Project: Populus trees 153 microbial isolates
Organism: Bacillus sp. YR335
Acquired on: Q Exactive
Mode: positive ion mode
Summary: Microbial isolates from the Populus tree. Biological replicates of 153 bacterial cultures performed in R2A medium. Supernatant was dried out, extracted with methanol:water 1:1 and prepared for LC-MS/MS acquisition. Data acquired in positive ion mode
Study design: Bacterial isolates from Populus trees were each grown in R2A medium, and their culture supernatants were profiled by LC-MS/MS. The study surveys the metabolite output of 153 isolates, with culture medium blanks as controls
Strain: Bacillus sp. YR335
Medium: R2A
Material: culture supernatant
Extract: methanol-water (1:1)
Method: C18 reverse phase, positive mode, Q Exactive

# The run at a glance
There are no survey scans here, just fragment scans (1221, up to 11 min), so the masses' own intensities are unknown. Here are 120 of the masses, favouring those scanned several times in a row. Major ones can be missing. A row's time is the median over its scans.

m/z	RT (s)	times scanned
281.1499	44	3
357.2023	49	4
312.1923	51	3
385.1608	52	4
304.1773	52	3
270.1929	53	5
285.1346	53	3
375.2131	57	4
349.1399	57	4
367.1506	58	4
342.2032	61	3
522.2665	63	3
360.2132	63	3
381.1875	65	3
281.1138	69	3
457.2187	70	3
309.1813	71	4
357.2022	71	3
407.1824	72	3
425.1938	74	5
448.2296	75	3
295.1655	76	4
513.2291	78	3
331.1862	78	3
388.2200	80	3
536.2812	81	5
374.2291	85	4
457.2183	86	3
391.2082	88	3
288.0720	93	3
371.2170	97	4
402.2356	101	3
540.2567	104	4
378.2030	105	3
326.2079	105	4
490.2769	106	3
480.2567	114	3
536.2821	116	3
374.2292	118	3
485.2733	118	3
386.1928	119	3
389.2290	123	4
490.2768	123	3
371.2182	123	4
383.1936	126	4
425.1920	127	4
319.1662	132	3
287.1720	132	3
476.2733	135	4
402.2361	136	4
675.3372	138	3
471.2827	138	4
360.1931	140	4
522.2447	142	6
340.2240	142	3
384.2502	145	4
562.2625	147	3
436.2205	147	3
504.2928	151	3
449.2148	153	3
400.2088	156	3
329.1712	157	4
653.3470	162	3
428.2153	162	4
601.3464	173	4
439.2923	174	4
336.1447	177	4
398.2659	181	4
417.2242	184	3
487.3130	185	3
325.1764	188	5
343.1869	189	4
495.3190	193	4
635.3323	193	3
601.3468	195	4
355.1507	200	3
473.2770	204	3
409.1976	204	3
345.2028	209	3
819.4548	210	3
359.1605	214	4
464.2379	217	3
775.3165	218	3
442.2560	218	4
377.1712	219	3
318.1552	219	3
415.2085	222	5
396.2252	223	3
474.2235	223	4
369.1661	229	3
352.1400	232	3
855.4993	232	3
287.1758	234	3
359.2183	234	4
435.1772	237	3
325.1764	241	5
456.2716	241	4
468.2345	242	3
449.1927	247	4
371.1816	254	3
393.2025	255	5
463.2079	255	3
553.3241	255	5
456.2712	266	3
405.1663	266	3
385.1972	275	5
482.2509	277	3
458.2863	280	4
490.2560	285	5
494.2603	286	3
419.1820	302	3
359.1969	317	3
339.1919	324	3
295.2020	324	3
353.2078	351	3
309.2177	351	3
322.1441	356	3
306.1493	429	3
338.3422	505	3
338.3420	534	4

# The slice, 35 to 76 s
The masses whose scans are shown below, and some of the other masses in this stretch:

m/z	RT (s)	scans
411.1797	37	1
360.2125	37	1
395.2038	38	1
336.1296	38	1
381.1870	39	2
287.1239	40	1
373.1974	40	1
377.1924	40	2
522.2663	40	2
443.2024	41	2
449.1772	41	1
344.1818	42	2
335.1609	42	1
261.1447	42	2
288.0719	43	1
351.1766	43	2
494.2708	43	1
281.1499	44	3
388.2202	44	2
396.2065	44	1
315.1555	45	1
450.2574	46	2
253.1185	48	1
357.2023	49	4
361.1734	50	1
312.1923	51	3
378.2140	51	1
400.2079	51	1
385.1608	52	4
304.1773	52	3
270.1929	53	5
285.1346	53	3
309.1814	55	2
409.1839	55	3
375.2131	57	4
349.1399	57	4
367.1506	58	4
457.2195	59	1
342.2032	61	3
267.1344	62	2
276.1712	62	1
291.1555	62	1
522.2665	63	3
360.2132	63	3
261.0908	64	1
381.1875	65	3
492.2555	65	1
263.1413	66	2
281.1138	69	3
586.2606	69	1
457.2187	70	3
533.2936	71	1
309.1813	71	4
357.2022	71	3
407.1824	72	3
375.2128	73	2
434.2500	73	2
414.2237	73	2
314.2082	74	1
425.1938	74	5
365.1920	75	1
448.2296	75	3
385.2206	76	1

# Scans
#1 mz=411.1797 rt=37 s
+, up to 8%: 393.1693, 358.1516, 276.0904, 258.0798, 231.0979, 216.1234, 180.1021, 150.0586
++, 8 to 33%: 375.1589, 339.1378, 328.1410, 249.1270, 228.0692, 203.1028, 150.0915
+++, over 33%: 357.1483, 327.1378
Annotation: Ion formula probably C16H31N2O8S+. (p = 0.67).
Peaks: 393.1693: C16H29N2O7S+ (loss of H2O); 375.1589: C16H27N2O6S+ (loss of 2 H2O); 357.1483: C16H25N2O5S+ (loss of 3 H2O); 339.1378: C16H23N2O4S+; 327.1378: C15H23N2O4S+; 276.0904: C11H18NO5S+; 249.1270: C10H21N2O3S+; 231.0979: C9H15N2O5+; 216.1234: C10H18NO4+; 203.1028: C8H15N2O4+; 180.1021: C10H14NO2+; 150.0915: C9H12NO+; 150.0586: C5H12NO2S+

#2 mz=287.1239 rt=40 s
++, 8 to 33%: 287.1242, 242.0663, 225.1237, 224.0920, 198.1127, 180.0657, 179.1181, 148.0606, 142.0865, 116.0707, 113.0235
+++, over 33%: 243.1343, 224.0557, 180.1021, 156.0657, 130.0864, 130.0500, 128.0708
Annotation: Composition C12H19N2O6+; not identified further. (p = 0.99). Likely class: Carboxylic acids and derivatives.
Peaks: 287.1242: C12H19N2O6+ precursor; 243.1343: C11H19N2O4+ (loss of CO2); 242.0663: C10H12NO6+ (loss of C2H7N); 225.1237: C11H17N2O3+ (loss of CH2O3); 224.0920: C11H14NO4+ (loss of CH5NO2); 224.0557: C10H10NO5+; 198.1127: C10H16NO3+ (loss of C2H3NO3); 180.1021: C10H14NO2+; 180.0657: C9H10NO3+; 179.1181: C10H15N2O+; 156.0657: C7H10NO3+; 148.0606: C5H10NO4+; 142.0865: C7H12NO2+; 130.0864: C6H12NO2+; 130.0500: C5H8NO3+; 128.0708: C6H10NO2+; 116.0707: C5H10NO2+; 113.0235: C5H5O3+

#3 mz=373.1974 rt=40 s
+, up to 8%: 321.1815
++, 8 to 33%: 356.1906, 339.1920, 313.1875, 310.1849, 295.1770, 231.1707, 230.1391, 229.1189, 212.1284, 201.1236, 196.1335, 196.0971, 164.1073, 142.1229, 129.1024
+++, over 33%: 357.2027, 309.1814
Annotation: Composition C17H29N2O7+; not identified further. Another ion of the same compound would help confirm this. (p = 0.95).
Peaks: 309.1814: C16H25N2O4+ (loss of CH2O2 + H2O); 231.1707: C11H23N2O3+; 230.1391: C11H20NO4+; 229.1189: C10H17N2O4+; 212.1284: C11H18NO3+; 201.1236: C9H17N2O3+; 196.1335: C11H18NO2+; 196.0971: C10H14NO3+; 164.1073: C10H14NO+; 142.1229: C8H16NO+

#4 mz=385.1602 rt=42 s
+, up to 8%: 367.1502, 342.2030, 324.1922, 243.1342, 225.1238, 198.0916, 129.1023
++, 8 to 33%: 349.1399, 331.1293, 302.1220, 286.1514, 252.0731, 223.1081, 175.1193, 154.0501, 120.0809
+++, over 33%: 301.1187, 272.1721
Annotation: Likely formula C17H24N2O8 ([M+H]+, ion C17H25N2O8+). (p = 0.91). Likely class: Carboxylic acids and derivatives.
Peaks: 367.1502: C17H23N2O7+ (loss of H2O); 349.1399: C17H21N2O6+ (loss of 2 H2O); 331.1293: C17H19N2O5+ (loss of 3 H2O); 301.1187: C16H17N2O4+; 243.1342: C11H19N2O4+; 225.1238: C11H17N2O3+; 223.1081: C11H15N2O3+; 198.0916: C13H12NO+; 154.0501: C7H8NO3+
Chance of each structure for C17H24N2O8 [M+H]+: O=C(CNCC(=O)C(O)C(O)C(O)CO)NC(Cc1ccccc1)C(=O)O (in silico) (11%); something else (89%)

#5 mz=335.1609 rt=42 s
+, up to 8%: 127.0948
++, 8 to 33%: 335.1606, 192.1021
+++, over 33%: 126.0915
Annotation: Candidate ion formulas, none certain: C17H23N2O5+, score 0.72. Assuming C17H23N2O5+: fragment formulas: 192.1021 C11H14NO2+, 126.0915 C7H12NO+.

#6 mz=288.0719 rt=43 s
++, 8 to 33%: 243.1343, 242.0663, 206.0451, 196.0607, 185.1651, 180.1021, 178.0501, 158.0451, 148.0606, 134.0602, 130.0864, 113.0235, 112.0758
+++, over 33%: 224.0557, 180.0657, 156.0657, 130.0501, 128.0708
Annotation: Likely formula C11H13NO8 ([M+H]+, ion C11H14NO8+). (p = 0.94). Likely class: Carboxylic acids and derivatives.
Peaks: 242.0663: C10H12NO6+ (loss of CH2O2); 224.0557: C10H10NO5+ (loss of CH2O2 + H2O); 206.0451: C10H8NO4+; 196.0607: C9H10NO4+ (loss of C2H4O4); 180.0657: C9H10NO3+; 178.0501: C9H8NO3+; 158.0451: C6H8NO4+; 156.0657: C7H10NO3+; 148.0606: C5H10NO4+; 134.0602: C8H8NO+; 130.0501: C5H8NO3+; 128.0708: C6H10NO2+; 113.0235: C5H5O3+; 112.0758: C6H10NO+

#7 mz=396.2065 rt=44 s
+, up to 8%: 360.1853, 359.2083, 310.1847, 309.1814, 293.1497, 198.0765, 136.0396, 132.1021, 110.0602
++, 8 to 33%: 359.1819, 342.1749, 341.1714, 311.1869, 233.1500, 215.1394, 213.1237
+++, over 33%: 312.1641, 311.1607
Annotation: Neutral losses: 3 H2O to 342.1749. By mass alone: 132.1021 C6H14NO2+.

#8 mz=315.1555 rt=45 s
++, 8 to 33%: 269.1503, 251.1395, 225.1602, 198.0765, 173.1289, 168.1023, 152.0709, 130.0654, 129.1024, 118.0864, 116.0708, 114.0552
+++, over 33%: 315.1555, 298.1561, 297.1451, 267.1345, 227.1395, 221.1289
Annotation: Likely formula C14H22N2O6 ([M+H]+, ion C14H23N2O6+). (p = 0.89). Likely class: Carboxylic acids and derivatives.
Peaks: 315.1555: C14H23N2O6+ precursor; 297.1451: C14H21N2O5+ (loss of H2O); 269.1503: C13H21N2O4+ (loss of CH2O2); 267.1345: C13H19N2O4+ (loss of CH4O2); 251.1395: C13H19N2O3+ (loss of CH2O2 + H2O); 227.1395: C11H19N2O3+ (loss of C3H4O3); 225.1602: C12H21N2O2+ (loss of C2H2O4); 221.1289: C12H17N2O2+ (loss of C2H6O4); 198.0765: C9H12NO4+; 173.1289: C8H17N2O2+; 168.1023: C9H14NO2+; 152.0709: C8H10NO2+; 130.0654: C9H8N+; 118.0864: C5H12NO2+; 116.0708: C5H10NO2+; 114.0552: C5H8NO2+

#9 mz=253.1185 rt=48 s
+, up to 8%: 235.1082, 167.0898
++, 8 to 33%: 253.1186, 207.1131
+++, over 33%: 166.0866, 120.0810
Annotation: [M+H]+ of C12H16N2O4. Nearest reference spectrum Ser-phe, NC(CO)C(=O)NC(Cc1ccccc1)C(=O)O; the fit is partial, so an isomer is as likely. Class: Carboxylic acids and derivatives.
Peaks: 253.1186: C12H17N2O4+ precursor; 235.1082: C12H15N2O3+ (loss of H2O); 207.1131: C11H15N2O2+ (loss of CH2O2); 166.0866: C9H12NO2+ (loss of C3H5NO2)

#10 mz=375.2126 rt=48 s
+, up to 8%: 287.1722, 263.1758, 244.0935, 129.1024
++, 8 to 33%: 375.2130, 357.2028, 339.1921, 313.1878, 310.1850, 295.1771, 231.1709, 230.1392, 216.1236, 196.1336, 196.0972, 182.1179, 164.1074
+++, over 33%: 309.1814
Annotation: Likely formula C17H30N2O7 ([M+H]+, ion C17H31N2O7+). (p = 0.78).
Peaks: 375.2130: C17H31N2O7+ precursor; 357.2028: C17H29N2O6+ (loss of H2O); 339.1921: C17H27N2O5+ (loss of 2 H2O); 309.1814: C16H25N2O4+; 263.1758: C15H23N2O2+; 231.1709: C11H23N2O3+; 230.1392: C11H20NO4+; 216.1236: C10H18NO4+; 196.1336: C11H18NO2+; 196.0972: C10H14NO3+; 182.1179: C10H16NO2+; 164.1074: C10H14NO+

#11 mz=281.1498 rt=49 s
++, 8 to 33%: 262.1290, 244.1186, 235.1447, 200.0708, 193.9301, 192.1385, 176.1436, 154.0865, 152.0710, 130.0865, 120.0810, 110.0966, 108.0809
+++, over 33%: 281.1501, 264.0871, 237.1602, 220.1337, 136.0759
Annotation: Ion formula probably C14H21N2O4+. (p = 0.52).
Peaks: 281.1501: C14H21N2O4+ precursor; 237.1602: C13H21N2O2+ (loss of CO2); 235.1447: C13H19N2O2+ (loss of CH2O2); 220.1337: C13H18NO2+ (loss of CH3NO2); 200.0708: C12H10NO2+; 192.1385: C12H18NO+ (loss of C2H3NO3); 176.1436: C12H18N+; 154.0865: C8H12NO2+; 152.0710: C8H10NO2+; 136.0759: C8H10NO+; 130.0865: C6H12NO2+; 110.0966: C7H12N+; 108.0809: C7H10N+

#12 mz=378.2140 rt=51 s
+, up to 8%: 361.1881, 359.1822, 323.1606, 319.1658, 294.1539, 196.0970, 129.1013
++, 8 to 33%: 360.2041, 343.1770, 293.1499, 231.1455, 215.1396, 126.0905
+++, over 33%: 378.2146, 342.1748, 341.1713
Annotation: Ion formula probably C18H28N5O4+. A better scan would help confirm this. Some main peaks are unassigned, so the spectrum may be mixed.

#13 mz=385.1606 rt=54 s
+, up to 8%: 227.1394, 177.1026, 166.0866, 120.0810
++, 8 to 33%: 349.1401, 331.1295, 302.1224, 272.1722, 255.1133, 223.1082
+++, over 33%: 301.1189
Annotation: Likely formula C17H24N2O8 ([M+H]+, ion C17H25N2O8+). (p = 0.95). Likely class: Carboxylic acids and derivatives.
Peaks: 349.1401: C17H21N2O6+ (loss of 2 H2O); 331.1295: C17H19N2O5+ (loss of 3 H2O); 301.1189: C16H17N2O4+; 255.1133: C15H15N2O2+; 227.1394: C11H19N2O3+; 223.1082: C11H15N2O3+; 177.1026: C10H13N2O+; 166.0866: C9H12NO2+
Chance of each structure for C17H24N2O8 [M+H]+: O=C(CNCC(=O)C(O)C(O)C(O)CO)NC(Cc1ccccc1)C(=O)O (in silico) (11%); something else (89%)

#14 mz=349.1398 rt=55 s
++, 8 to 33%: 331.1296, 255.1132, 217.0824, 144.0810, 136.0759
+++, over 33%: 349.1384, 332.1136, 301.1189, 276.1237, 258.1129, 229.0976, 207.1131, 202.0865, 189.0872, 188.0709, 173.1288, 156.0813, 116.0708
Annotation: Composition C17H21N2O6+; not identified further. (p = 1.00).
Peaks: 349.1384: C17H21N2O6+ precursor; 332.1136: C17H18NO6+ (loss of NH3); 331.1296: C17H19N2O5+ (loss of H2O); 301.1189: C16H17N2O4+ (loss of CH4O2); 276.1237: C15H18NO4+ (loss of C2H3NO2); 258.1129: C15H16NO3+ (loss of C2H5NO3); 255.1132: C15H15N2O2+ (loss of C2H6O4); 229.0976: C13H13N2O2+; 217.0824: C8H13N2O5+; 207.1131: C11H15N2O2+; 202.0865: C12H12NO2+; 189.0872: C7H13N2O4+; 188.0709: C11H10NO2+; 156.0813: C11H10N+; 144.0810: C10H10N+; 136.0759: C8H10NO+; 116.0708: C5H10NO2+

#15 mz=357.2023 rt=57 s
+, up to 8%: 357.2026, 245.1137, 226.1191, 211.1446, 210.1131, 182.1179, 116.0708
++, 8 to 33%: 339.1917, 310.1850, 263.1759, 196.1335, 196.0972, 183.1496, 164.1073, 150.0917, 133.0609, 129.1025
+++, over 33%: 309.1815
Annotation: Ion formula probably C17H29N2O6+. (p = 0.75).
Peaks: 357.2026: C17H29N2O6+ precursor; 339.1917: C17H27N2O5+ (loss of H2O); 309.1815: C16H25N2O4+ (loss of CH4O2); 263.1759: C15H23N2O2+ (loss of C2H6O4); 245.1137: C10H17N2O5+; 211.1446: C11H19N2O2+; 210.1131: C11H16NO3+; 196.1335: C11H18NO2+; 196.0972: C10H14NO3+; 183.1496: C10H19N2O+; 182.1179: C10H16NO2+; 164.1073: C10H14NO+; 150.0917: C9H12NO+; 133.0609: C4H9N2O3+; 116.0708: C5H10NO2+

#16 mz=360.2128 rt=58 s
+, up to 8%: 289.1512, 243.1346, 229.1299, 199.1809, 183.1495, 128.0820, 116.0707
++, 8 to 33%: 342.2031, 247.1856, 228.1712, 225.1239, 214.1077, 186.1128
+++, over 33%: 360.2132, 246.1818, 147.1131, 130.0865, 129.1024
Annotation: Likely formula C16H29N3O6 ([M+H]+, ion C16H30N3O6+). (p = 0.98).
Peaks: 360.2132: C16H30N3O6+ precursor; 342.2031: C16H28N3O5+ (loss of H2O); 246.1818: C11H24N3O3+; 243.1346: C11H19N2O4+; 228.1712: C11H22N3O2+; 225.1239: C11H17N2O3+; 214.1077: C10H16NO4+; 199.1809: C11H23N2O+; 186.1128: C9H16NO3+; 183.1495: C10H19N2O+; 147.1131: C6H15N2O2+; 130.0865: C6H12NO2+; 128.0820: C5H10N3O+; 116.0707: C5H10NO2+

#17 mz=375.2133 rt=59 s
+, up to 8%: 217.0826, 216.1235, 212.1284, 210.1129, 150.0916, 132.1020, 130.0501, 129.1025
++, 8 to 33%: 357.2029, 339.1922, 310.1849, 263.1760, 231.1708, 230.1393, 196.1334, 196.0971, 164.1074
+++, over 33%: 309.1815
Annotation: Likely formula C17H30N2O7 ([M+H]+, ion C17H31N2O7+). (p = 0.78).
Peaks: 357.2029: C17H29N2O6+ (loss of H2O); 339.1922: C17H27N2O5+ (loss of 2 H2O); 309.1815: C16H25N2O4+; 263.1760: C15H23N2O2+; 231.1708: C11H23N2O3+; 230.1393: C11H20NO4+; 217.0826: C8H13N2O5+; 216.1235: C10H18NO4+; 212.1284: C11H18NO3+; 210.1129: C11H16NO3+; 196.1334: C11H18NO2+; 196.0971: C10H14NO3+; 164.1074: C10H14NO+; 150.0916: C9H12NO+; 132.1020: C6H14NO2+; 130.0501: C5H8NO3+

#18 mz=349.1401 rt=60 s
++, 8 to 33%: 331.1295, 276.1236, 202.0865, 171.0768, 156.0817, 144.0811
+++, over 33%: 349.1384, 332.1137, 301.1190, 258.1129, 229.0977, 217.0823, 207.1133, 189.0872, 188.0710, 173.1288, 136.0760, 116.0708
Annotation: Composition C17H21N2O6+; not identified further. (p = 1.00).
Peaks: 349.1384: C17H21N2O6+ precursor; 332.1137: C17H18NO6+ (loss of NH3); 331.1295: C17H19N2O5+ (loss of H2O); 301.1190: C16H17N2O4+ (loss of CH4O2); 276.1236: C15H18NO4+ (loss of C2H3NO2); 258.1129: C15H16NO3+ (loss of C2H5NO3); 229.0977: C13H13N2O2+; 217.0823: C8H13N2O5+; 207.1133: C11H15N2O2+; 202.0865: C12H12NO2+; 189.0872: C7H13N2O4+; 188.0710: C11H10NO2+; 171.0768: C7H11N2O3+; 156.0817: C11H10N+; 144.0811: C10H10N+; 136.0760: C8H10NO+; 116.0708: C5H10NO2+

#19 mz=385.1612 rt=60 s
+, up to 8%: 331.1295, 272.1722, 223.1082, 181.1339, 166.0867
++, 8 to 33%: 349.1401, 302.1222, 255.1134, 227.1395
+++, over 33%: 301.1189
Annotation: Likely formula C17H24N2O8 ([M+H]+, ion C17H25N2O8+). (p = 0.93). Likely class: Carboxylic acids and derivatives.
Peaks: 349.1401: C17H21N2O6+ (loss of 2 H2O); 331.1295: C17H19N2O5+ (loss of 3 H2O); 301.1189: C16H17N2O4+; 255.1134: C15H15N2O2+; 227.1395: C11H19N2O3+; 223.1082: C11H15N2O3+; 181.1339: C10H17N2O+; 166.0867: C9H12NO2+
Chance of each structure for C17H24N2O8 [M+H]+: O=C(CNCC(=O)C(O)C(O)C(O)CO)NC(Cc1ccccc1)C(=O)O (in silico) (11%); something else (89%)

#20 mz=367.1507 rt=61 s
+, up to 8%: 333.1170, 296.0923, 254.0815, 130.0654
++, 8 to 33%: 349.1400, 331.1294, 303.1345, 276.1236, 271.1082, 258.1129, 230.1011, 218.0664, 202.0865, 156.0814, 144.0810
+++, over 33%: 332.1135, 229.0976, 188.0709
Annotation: [M+H]+ of C17H22N2O7; probably 1-beta-D-Glucopyranosyl-L-tryptophan, NC(Cc1cn(C2OC(CO)C(O)C(O)C2O)c2ccccc12)C(=O)O or a near isomer. (p = 0.84).
Peaks: 349.1400: C17H21N2O6+ (loss of H2O); 332.1135: C17H18NO6+ (loss of H2O + NH3); 331.1294: C17H19N2O5+ (loss of 2 H2O); 303.1345: C16H19N2O4+ (loss of CH2O2 + H2O); 296.0923: C17H14NO4+; 276.1236: C15H18NO4+ (loss of C2H5NO3); 271.1082: C15H15N2O3+; 258.1129: C15H16NO3+; 254.0815: C15H12NO3+; 229.0976: C13H13N2O2+; 218.0664: C8H12NO6+; 202.0865: C12H12NO2+; 188.0709: C11H10NO2+; 156.0814: C11H10N+; 144.0810: C10H10N+; 130.0654: C9H8N+

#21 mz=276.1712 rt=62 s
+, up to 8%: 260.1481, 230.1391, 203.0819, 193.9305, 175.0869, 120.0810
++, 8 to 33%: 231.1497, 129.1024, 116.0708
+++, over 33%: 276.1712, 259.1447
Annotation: Ion formula probably C15H22N3O2+. (p = 0.61).
Peaks: 276.1712: C15H22N3O2+ precursor; 259.1447: C15H19N2O2+ (loss of NH3); 231.1497: C14H19N2O+ (loss of CH3NO); 203.0819: C11H11N2O2+ (loss of C4H11N); 175.0869: C10H11N2O+; 116.0708: C5H10NO2+
Chance of each structure for C15H21N3O2 [M+H]+: 3-(4-aminobutyl)-6-benzylpiperazine-2,5-dione, NCCCCC1NC(=O)C(Cc2ccccc2)NC1=O (28%); something else (72%)

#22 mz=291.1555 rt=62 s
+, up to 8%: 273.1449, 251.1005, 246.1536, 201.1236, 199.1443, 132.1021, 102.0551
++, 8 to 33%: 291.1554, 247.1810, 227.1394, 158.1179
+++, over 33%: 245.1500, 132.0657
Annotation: Composition C12H23N2O6+; not identified further. (p = 1.00). Likely class: Carboxylic acids and derivatives.
Peaks: 291.1554: C12H23N2O6+ precursor; 273.1449: C12H21N2O5+ (loss of H2O); 245.1500: C11H21N2O4+ (loss of CH2O2); 227.1394: C11H19N2O3+ (loss of CH2O2 + H2O); 201.1236: C9H17N2O3+ (loss of C3H6O3); 199.1443: C10H19N2O2+ (loss of C2H4O4); 158.1179: C8H16NO2+; 132.1021: C6H14NO2+; 132.0657: C5H10NO3+; 102.0551: C4H8NO2+

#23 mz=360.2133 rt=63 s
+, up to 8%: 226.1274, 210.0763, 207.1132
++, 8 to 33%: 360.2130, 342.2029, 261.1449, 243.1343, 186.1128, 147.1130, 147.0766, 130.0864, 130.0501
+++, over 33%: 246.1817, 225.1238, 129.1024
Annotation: Likely formula C16H29N3O6 ([M+H]+, ion C16H30N3O6+). (p = 0.99).
Peaks: 360.2130: C16H30N3O6+ precursor; 342.2029: C16H28N3O5+ (loss of H2O); 261.1449: C11H21N2O5+ (loss of C5H9NO); 246.1817: C11H24N3O3+; 243.1343: C11H19N2O4+; 225.1238: C11H17N2O3+; 186.1128: C9H16NO3+; 147.1130: C6H15N2O2+; 147.0766: C5H11N2O3+; 130.0864: C6H12NO2+; 130.0501: C5H8NO3+

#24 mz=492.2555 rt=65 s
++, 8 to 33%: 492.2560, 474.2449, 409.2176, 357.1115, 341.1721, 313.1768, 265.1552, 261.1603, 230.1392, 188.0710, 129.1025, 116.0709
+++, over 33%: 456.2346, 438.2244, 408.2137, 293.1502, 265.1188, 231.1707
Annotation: Likely formula C21H37N3O10 ([M+H]+, ion C21H38N3O10+). (p = 0.91). Likely class: Carboxylic acids and derivatives.
Peaks: 492.2560: C21H38N3O10+ precursor; 474.2449: C21H36N3O9+ (loss of H2O); 456.2346: C21H34N3O8+ (loss of 2 H2O); 438.2244: C21H32N3O7+ (loss of 3 H2O); 408.2137: C20H30N3O6+; 341.1721: C16H25N2O6+; 313.1768: C15H25N2O5+; 265.1552: C14H21N2O3+; 265.1188: C13H17N2O4+; 261.1603: C15H21N2O2+; 231.1707: C11H23N2O3+; 230.1392: C11H20NO4+; 188.0710: C11H10NO2+; 116.0709: C5H10NO2+

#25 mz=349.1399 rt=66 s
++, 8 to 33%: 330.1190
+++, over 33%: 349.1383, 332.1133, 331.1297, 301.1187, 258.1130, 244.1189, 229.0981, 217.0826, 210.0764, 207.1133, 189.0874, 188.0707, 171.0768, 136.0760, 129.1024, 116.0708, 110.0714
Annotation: Appears at about the same time as scan 20, and together they fit one molecule, C17H22N2O7, as [M+H]+ there and [M+H-H2O]+ here. So this ion is probably C17H21N2O6+.
Peaks: 349.1383: C17H21N2O6+ precursor; 332.1133: C17H18NO6+ (loss of NH3); 331.1297: C17H19N2O5+ (loss of H2O); 301.1187: C16H17N2O4+ (loss of CH4O2); 258.1130: C15H16NO3+ (loss of C2H5NO3); 244.1189: C11H18NO5+; 229.0981: C13H13N2O2+; 217.0826: C8H13N2O5+; 210.0764: C10H12NO4+; 207.1133: C11H15N2O2+; 189.0874: C7H13N2O4+; 188.0707: C11H10NO2+; 171.0768: C7H11N2O3+; 136.0760: C8H10NO+; 116.0708: C5H10NO2+

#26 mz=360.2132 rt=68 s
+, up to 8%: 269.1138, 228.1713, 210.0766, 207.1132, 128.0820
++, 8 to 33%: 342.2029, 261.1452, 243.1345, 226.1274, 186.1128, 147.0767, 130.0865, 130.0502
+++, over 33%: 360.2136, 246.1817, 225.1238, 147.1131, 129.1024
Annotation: Likely formula C16H29N3O6 ([M+H]+, ion C16H30N3O6+). (p = 0.99).
Peaks: 360.2136: C16H30N3O6+ precursor; 342.2029: C16H28N3O5+ (loss of H2O); 261.1452: C11H21N2O5+ (loss of C5H9NO); 246.1817: C11H24N3O3+; 243.1345: C11H19N2O4+; 228.1713: C11H22N3O2+; 225.1238: C11H17N2O3+; 186.1128: C9H16NO3+; 147.1131: C6H15N2O2+; 147.0767: C5H11N2O3+; 130.0865: C6H12NO2+; 130.0502: C5H8NO3+; 128.0820: C5H10N3O+

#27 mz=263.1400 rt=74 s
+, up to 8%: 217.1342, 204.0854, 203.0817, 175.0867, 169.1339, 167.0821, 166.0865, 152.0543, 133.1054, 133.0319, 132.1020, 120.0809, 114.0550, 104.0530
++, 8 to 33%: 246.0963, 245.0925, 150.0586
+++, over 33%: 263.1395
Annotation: Ion formula probably C14H19N2O3+. A better scan would help confirm this.

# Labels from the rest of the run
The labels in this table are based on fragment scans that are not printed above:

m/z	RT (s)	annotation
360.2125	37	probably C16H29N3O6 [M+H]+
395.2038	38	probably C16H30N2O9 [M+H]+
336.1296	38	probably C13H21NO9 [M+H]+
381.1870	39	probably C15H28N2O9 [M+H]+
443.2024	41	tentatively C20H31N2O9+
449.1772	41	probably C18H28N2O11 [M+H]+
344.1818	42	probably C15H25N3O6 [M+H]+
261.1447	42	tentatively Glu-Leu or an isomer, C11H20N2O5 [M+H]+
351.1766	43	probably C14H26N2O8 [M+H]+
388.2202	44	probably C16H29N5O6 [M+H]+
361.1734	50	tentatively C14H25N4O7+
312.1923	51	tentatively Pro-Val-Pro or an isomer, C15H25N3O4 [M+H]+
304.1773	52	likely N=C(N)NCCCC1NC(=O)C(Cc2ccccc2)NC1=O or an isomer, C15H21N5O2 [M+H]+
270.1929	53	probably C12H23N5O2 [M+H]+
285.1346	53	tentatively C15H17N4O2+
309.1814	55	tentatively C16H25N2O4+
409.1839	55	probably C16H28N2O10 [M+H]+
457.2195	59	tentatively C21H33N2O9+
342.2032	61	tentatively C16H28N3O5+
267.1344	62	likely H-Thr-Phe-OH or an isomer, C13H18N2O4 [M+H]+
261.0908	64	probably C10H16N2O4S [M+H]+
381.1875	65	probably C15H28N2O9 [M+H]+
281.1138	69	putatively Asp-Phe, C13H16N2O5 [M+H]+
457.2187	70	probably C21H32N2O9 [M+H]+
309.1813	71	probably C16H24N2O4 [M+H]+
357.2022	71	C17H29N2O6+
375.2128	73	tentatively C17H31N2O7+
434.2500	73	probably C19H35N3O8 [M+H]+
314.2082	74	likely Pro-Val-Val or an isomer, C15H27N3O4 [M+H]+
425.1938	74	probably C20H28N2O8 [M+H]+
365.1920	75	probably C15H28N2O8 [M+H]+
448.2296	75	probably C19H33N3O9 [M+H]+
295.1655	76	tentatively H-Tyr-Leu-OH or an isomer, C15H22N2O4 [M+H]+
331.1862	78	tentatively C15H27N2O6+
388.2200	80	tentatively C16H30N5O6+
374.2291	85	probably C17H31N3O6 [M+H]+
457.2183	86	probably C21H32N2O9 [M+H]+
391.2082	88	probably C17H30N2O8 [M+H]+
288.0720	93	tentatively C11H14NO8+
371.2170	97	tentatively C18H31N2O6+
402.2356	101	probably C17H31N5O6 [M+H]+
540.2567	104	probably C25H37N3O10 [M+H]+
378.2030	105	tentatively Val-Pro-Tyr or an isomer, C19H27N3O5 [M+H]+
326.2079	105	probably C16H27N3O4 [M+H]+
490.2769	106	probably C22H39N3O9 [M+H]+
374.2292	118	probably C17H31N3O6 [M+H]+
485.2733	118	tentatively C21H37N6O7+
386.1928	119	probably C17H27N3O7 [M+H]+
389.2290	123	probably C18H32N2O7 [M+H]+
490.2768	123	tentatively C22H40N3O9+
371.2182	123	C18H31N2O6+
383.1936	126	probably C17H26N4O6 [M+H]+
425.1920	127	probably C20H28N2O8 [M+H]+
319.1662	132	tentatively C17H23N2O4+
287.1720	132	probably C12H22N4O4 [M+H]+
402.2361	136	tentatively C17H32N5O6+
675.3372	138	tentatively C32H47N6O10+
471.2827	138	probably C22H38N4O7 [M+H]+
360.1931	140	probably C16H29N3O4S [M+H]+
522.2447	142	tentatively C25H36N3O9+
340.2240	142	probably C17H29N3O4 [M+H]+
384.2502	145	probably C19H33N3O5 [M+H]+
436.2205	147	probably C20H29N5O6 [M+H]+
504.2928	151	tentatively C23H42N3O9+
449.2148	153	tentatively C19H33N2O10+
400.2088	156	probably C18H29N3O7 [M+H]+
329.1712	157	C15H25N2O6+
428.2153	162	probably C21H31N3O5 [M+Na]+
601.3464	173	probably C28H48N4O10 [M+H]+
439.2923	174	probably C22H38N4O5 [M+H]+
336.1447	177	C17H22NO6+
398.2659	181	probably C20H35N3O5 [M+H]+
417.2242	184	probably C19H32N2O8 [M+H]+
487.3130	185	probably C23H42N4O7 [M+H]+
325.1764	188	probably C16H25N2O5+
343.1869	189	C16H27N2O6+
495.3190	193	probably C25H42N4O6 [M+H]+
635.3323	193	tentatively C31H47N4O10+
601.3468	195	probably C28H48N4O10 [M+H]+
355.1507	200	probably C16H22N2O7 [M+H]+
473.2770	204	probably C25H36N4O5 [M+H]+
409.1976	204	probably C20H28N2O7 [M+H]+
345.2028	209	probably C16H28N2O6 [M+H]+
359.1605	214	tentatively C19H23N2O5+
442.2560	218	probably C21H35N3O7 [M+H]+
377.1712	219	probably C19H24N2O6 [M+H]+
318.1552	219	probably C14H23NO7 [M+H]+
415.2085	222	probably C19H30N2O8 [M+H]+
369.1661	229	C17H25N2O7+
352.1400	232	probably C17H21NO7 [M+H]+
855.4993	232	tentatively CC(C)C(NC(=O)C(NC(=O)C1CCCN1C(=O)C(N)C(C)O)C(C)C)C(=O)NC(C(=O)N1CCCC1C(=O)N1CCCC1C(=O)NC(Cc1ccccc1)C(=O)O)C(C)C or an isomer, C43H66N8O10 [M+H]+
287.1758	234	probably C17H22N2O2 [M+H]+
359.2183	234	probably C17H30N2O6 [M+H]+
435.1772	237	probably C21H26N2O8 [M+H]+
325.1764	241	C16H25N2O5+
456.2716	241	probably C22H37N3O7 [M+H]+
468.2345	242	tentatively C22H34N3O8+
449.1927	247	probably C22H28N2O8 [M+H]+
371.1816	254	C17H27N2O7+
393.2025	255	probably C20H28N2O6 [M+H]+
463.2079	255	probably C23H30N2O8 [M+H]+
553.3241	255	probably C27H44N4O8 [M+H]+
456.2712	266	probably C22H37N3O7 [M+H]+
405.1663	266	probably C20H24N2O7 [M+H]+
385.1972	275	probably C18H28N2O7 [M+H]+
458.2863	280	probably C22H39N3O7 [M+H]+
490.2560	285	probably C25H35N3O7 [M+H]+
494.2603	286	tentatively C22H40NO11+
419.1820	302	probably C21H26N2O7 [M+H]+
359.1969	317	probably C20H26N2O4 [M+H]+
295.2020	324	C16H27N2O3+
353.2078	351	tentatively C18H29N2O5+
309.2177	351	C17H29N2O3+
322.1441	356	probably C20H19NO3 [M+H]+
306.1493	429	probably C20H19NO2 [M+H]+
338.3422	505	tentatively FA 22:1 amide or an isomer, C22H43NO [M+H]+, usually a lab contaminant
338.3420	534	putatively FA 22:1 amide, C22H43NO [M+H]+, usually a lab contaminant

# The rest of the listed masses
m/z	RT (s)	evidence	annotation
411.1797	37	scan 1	tentatively C16H31N2O8S+
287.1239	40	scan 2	C12H19N2O6+
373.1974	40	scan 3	probably C17H29N2O7+
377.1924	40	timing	probably [M+H-H2O]+ of the molecule that gives 395.2038 (C16H30N2O9)
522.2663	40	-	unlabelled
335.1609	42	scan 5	unlabelled
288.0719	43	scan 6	probably C11H13NO8 [M+H]+
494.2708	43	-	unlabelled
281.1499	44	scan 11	tentatively C14H21N2O4+
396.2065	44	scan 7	unlabelled
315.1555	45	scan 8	probably C14H22N2O6 [M+H]+
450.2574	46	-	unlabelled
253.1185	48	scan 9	tentatively Ser-phe or an isomer, C12H16N2O4 [M+H]+
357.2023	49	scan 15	tentatively C17H29N2O6+
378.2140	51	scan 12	tentatively C18H28N5O4+ (the spectrum may be mixed)
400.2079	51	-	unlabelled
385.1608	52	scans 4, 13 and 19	probably C17H24N2O8 [M+H]+
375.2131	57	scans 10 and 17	probably C17H30N2O7 [M+H]+
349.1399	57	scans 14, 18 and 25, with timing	probably [M+H-H2O]+ of the molecule that gives 367.1506 (likely 1-beta-D-Glucopyranosyl-L-tryptophan or an isomer)
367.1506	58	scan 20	likely 1-beta-D-Glucopyranosyl-L-tryptophan or an isomer, C17H22N2O7 [M+H]+
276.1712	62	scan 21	tentatively C15H22N3O2+
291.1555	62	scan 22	C12H23N2O6+
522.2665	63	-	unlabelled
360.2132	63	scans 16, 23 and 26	probably C16H29N3O6 [M+H]+
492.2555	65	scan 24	probably C21H37N3O10 [M+H]+
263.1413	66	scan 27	tentatively C14H19N2O3+
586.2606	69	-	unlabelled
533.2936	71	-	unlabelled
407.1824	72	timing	probably [M+H-H2O]+ of the molecule that gives 425.1938 (C20H28N2O8)
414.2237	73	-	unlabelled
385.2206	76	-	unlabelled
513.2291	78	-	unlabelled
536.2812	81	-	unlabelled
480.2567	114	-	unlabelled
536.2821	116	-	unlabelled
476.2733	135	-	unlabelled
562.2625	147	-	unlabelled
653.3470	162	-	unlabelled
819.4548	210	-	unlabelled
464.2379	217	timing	probably [M+Na]+ of the molecule that gives 442.2560 (C21H35N3O7)
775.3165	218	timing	probably [2M+Na]+ of the molecule that gives 377.1712 (C19H24N2O6)
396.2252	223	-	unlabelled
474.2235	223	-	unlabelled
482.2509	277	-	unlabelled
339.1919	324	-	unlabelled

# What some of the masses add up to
- At 38 s, 2 masses probably come from one molecule, C16H30N2O9: 395.2038 [M+H]+ and 377.1924 [M+H-H2O]+.
- At 58 s, 2 masses probably come from one molecule, likely 1-beta-D-Glucopyranosyl-L-tryptophan or an isomer (C17H22N2O7): 367.1506 [M+H]+ and 349.1399 [M+H-H2O]+.
- At 74 s, 2 masses probably come from one molecule, C20H28N2O8: 425.1938 [M+H]+ and 407.1824 [M+H-H2O]+.
- At 218 s, 2 masses probably come from one molecule, C21H35N3O7: 442.2560 [M+H]+ and 464.2379 [M+Na]+.
- At 219 s, 2 masses probably come from one molecule, C19H24N2O6: 377.1712 [M+H]+ and 775.3165 [2M+Na]+.